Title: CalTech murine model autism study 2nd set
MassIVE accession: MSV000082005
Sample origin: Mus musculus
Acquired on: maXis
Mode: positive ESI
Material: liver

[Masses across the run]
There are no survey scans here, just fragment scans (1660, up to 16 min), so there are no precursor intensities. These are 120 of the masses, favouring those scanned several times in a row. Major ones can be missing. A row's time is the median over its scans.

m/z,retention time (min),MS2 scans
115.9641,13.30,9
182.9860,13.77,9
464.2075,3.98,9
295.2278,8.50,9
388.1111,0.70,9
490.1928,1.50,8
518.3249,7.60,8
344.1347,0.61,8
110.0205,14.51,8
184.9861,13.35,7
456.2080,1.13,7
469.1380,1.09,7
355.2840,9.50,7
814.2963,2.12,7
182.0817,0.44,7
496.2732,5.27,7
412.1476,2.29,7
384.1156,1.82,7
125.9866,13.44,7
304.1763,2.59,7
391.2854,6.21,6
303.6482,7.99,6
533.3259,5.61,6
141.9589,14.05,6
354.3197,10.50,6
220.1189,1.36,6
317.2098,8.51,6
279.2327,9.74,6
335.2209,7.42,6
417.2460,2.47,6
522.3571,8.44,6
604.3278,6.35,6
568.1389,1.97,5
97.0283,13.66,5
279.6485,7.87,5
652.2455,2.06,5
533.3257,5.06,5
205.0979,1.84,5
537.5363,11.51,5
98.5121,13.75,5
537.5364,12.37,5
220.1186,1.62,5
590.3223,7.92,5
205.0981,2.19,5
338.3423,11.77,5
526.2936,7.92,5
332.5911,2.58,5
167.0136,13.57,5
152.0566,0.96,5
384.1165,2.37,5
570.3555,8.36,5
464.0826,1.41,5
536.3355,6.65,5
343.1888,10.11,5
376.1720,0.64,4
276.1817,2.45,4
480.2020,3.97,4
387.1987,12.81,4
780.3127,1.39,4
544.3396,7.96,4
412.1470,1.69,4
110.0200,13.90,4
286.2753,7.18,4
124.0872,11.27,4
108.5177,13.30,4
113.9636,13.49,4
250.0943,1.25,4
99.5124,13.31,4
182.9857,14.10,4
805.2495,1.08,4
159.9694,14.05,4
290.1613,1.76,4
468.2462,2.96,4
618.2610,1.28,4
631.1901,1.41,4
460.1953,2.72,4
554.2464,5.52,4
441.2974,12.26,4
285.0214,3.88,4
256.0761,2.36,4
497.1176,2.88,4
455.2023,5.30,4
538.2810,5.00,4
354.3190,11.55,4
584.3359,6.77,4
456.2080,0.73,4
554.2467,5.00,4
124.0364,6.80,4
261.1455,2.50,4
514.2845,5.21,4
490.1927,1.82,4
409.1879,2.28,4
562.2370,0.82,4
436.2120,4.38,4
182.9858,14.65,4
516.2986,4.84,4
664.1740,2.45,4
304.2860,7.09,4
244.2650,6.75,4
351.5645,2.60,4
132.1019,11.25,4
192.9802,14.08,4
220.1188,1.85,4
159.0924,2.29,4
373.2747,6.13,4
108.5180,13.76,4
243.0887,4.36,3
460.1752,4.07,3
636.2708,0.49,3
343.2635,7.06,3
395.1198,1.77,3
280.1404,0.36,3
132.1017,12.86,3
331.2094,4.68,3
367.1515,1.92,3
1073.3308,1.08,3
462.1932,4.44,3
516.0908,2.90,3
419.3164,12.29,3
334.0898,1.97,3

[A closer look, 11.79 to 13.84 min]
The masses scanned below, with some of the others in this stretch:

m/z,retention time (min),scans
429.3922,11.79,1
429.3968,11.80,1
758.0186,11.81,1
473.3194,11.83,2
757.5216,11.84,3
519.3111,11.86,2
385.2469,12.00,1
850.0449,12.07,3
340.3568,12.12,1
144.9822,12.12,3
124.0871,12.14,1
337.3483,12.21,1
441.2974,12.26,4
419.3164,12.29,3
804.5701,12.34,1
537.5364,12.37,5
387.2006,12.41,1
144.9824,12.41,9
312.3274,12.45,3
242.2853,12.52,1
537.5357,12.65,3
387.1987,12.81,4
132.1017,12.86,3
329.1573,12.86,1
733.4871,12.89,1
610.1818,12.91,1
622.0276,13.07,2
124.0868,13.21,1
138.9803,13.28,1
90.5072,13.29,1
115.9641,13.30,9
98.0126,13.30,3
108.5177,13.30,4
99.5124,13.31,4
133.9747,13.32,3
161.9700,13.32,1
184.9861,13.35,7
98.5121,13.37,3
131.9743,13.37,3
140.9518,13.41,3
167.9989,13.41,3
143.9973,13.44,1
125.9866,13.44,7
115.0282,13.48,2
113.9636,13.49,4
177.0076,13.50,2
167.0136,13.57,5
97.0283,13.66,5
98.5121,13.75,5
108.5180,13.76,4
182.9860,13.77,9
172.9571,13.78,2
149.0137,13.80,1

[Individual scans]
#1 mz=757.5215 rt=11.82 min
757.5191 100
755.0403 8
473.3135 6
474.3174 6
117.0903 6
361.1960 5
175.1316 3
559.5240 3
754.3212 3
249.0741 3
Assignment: Tentative composition C43H75NaO7P+. This ion alone may not settle the call.

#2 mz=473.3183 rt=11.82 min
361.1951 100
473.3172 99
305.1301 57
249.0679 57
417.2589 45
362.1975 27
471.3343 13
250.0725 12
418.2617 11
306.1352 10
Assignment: Likely formula C29H45O3P ([M+H]+, ion C29H46O3P+). (p = 0.91).
Candidates for C29H45O3P [M+H]+, with the chance of each:
CC(C)(C)c1ccc(OP(C)(=O)Oc2ccc(C(C)(C)C)cc2C(C)(C)C)c(C(C)(C)C)c1, p=0.25
bis(2,4-ditert-butylphenyl) methyl phosphite, COP(Oc1ccc(C(C)(C)C)cc1C(C)(C)C)Oc1ccc(C(C)(C)C)cc1C(C)(C)C, p=0.14
Cc1cc(C(C)(C)C)c(OP(O)Oc2ccc(C(C)(C)C)cc2C(C)(C)C)c(C(C)(C)C)c1, p=0.11
none of these, p=0.50
Peak formulas, by exact mass:
249.0679 C13H14O3P+
305.1301 C17H22O3P+
361.1951 C21H30O3P+
417.2589 C25H38O3P+
473.3172 precursor

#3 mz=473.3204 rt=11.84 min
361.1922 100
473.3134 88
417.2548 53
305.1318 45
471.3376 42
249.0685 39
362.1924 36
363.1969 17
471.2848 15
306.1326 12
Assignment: Candidate ion formulas, none certain: C24H51NaO3PS+ 0.08.

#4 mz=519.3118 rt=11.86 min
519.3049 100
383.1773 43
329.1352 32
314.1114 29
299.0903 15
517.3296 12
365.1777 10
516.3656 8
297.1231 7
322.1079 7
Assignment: No confident match or formula.

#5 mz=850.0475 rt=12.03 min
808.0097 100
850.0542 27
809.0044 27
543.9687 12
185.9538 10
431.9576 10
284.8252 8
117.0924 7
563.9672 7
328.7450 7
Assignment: Small ions: 117.0924 C6H13O2+.

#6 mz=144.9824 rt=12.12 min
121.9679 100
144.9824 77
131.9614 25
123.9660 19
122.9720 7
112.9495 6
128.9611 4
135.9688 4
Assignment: Reads as inorganic or metal-containing ion. (p = 0.80)

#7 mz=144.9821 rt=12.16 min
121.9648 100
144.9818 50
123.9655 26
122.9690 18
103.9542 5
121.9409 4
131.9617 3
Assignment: Reads as inorganic or metal-containing ion. (p = 0.80)

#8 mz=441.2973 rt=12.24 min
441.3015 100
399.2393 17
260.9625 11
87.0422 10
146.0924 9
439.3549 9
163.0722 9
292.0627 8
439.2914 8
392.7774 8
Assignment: The ion is C26H42NaO4+. This ion alone may not settle the call.

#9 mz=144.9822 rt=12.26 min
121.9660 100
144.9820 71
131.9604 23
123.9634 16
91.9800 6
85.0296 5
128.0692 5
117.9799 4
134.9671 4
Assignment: Reads as inorganic or metal-containing ion. (p = 0.80)

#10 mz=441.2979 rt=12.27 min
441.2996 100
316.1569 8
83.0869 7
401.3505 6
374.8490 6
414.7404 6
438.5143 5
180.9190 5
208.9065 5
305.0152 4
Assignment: The ion is C26H42NaO4+. This ion alone may not settle the call.

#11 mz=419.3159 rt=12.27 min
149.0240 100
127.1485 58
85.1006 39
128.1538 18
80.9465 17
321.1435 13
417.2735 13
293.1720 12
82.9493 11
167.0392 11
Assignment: Likely formula C26H42O4 ([M+H]+, ion C26H43O4+). A better scan would help confirm this. (p = 0.71).
Peak formulas, by exact mass:
85.1006 C6H13+
127.1485 C9H19+
149.0240 C8H5O3+

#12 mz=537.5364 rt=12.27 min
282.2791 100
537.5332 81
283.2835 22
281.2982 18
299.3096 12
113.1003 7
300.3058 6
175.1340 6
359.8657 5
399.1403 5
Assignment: Tentative composition C34H69N2O2+. (p = 0.58).
Candidates for C34H68N2O2 [M+H]+, with the chance of each:
N-[2-(hexadecanoylamino)ethyl]hexadecanamide, CCCCCCCCCCCCCCCC(=O)NCCNC(=O)CCCCCCCCCCCCCCC, p=0.38
none of these, p=0.62
Peak formulas, by exact mass:
281.2982 C18H37N2+
282.2791 C18H36NO+
537.5332 precursor

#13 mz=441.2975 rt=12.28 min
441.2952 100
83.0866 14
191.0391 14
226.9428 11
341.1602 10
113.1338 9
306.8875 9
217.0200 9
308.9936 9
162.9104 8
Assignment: Elutes with scan 11, and together they fit one molecule, C26H42O4, as [M+H]+ there and [M+Na]+ here. That would make the ion C26H42NaO4+.

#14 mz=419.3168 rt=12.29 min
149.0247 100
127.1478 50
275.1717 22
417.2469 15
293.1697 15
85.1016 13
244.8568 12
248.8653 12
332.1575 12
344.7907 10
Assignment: Likely formula C26H42O4 ([M+H]+, ion C26H43O4+). A better scan would help confirm this. (p = 0.73).
Peak formulas, by exact mass:
85.1016 C6H13+
127.1478 C9H19+
149.0247 C8H5O3+

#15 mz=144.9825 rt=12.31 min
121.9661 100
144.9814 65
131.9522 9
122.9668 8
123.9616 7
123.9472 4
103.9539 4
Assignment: Reads as inorganic or metal-containing ion. (p = 0.80)

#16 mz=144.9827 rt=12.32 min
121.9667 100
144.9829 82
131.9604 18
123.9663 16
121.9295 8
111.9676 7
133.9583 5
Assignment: Reads as inorganic or metal-containing ion. (p = 0.80)

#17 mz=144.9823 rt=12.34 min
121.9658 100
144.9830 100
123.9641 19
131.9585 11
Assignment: Reads as inorganic or metal-containing ion. (p = 0.80)

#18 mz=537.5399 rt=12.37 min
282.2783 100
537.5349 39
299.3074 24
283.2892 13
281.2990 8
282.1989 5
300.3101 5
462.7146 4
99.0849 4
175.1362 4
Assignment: Tentatively N-[2-(hexadecanoylamino)ethyl]hexadecanamide, CCCCCCCCCCCCCCCC(=O)NCCNC(=O)CCCCCCCCCCCCCCC or a related isomer (C34H68N2O2, [M+H]+). A better scan would help confirm this. (p = 0.55).
Peak formulas, by exact mass:
282.2783 C18H36NO+
299.3074 C18H39N2O+
537.5349 precursor

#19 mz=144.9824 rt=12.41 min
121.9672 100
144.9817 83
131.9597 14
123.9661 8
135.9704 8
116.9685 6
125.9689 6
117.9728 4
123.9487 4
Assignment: Reads as inorganic or metal-containing ion. (p = 0.80)

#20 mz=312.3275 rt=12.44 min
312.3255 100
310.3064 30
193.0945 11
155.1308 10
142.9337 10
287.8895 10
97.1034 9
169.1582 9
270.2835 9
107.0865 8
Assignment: Tentative composition C20H42NO+. A better scan would help confirm this.

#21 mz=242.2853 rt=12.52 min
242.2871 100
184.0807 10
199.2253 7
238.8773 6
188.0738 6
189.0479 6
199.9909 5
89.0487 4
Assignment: Tentative composition C16H36N+.

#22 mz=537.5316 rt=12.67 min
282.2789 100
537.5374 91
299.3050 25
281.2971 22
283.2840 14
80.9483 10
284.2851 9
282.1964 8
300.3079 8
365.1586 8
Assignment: Tentatively N-[2-(hexadecanoylamino)ethyl]hexadecanamide, CCCCCCCCCCCCCCCC(=O)NCCNC(=O)CCCCCCCCCCCCCCC or a related isomer (C34H68N2O2, [M+H]+). A better scan would help confirm this. (p = 0.53).
Peak formulas, by exact mass:
281.2971 C18H37N2+
282.2789 C18H36NO+
299.3050 C18H39N2O+
537.5374 precursor

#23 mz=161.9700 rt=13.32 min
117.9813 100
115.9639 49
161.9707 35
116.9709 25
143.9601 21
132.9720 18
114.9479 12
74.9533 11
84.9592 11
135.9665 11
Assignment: Losses from the precursor: H2O to 143.9601, CO2 to 117.9813, CH2O2 to 115.9639.

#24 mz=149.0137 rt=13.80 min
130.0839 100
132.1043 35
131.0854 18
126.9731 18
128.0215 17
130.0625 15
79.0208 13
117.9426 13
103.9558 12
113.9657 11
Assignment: Losses from the precursor: C2H7N to 103.9558.

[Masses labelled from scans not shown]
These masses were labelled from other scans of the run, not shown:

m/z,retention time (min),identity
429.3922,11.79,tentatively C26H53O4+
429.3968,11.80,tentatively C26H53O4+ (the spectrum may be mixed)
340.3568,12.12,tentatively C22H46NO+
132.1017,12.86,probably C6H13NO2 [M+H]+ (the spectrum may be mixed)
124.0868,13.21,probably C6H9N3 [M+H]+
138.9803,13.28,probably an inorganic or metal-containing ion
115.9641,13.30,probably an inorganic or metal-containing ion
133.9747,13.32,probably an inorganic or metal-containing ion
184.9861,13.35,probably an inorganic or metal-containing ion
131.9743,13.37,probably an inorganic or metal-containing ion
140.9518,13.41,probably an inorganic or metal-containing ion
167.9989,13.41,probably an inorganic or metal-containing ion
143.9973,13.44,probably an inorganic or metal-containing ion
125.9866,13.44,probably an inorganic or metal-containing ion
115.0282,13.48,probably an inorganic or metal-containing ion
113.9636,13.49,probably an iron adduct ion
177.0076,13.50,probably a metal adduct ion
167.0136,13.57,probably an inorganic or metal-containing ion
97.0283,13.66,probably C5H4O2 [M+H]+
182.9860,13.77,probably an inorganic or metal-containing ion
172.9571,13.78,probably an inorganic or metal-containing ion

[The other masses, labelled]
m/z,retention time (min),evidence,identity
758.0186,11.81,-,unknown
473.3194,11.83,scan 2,probably C29H45O3P [M+H]+
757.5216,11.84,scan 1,tentatively C43H75NaO7P+
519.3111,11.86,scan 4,unknown
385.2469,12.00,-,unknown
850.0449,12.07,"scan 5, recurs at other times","unknown (perhaps background, or a peak's tail)"
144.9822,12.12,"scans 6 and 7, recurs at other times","probably an inorganic or metal-containing ion (perhaps background, or a peak's tail)"
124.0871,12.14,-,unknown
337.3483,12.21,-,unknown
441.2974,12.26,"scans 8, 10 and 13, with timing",probably [M+Na]+ of the molecule that gives 419.3164 (C26H42O4)
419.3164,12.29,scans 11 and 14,probably C26H42O4 [M+H]+
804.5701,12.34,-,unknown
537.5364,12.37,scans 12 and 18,"tentatively N-[2-(hexadecanoylamino)ethyl]hexadecanamide or an isomer, C34H68N2O2 [M+H]+, usually a lab contaminant"
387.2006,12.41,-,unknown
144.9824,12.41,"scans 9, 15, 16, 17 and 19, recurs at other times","probably an inorganic or metal-containing ion (perhaps background, or a peak's tail)"
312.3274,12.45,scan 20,tentatively C20H42NO+
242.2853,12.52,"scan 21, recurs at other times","tentatively C16H36N+ (perhaps background, or a peak's tail)"
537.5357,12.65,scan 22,"tentatively N-[2-(hexadecanoylamino)ethyl]hexadecanamide or an isomer, C34H68N2O2 [M+H]+, usually a lab contaminant"
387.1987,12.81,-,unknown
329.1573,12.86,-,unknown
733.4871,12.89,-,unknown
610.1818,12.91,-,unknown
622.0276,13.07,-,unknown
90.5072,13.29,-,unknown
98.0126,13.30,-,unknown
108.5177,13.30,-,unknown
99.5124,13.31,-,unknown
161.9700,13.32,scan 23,unknown
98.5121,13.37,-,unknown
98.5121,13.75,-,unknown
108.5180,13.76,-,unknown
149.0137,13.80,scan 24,unknown

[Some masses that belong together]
- At 12.29 min, 2 masses probably come from one molecule, C26H42O4: 419.3164 [M+H]+ and 441.2974 [M+Na]+.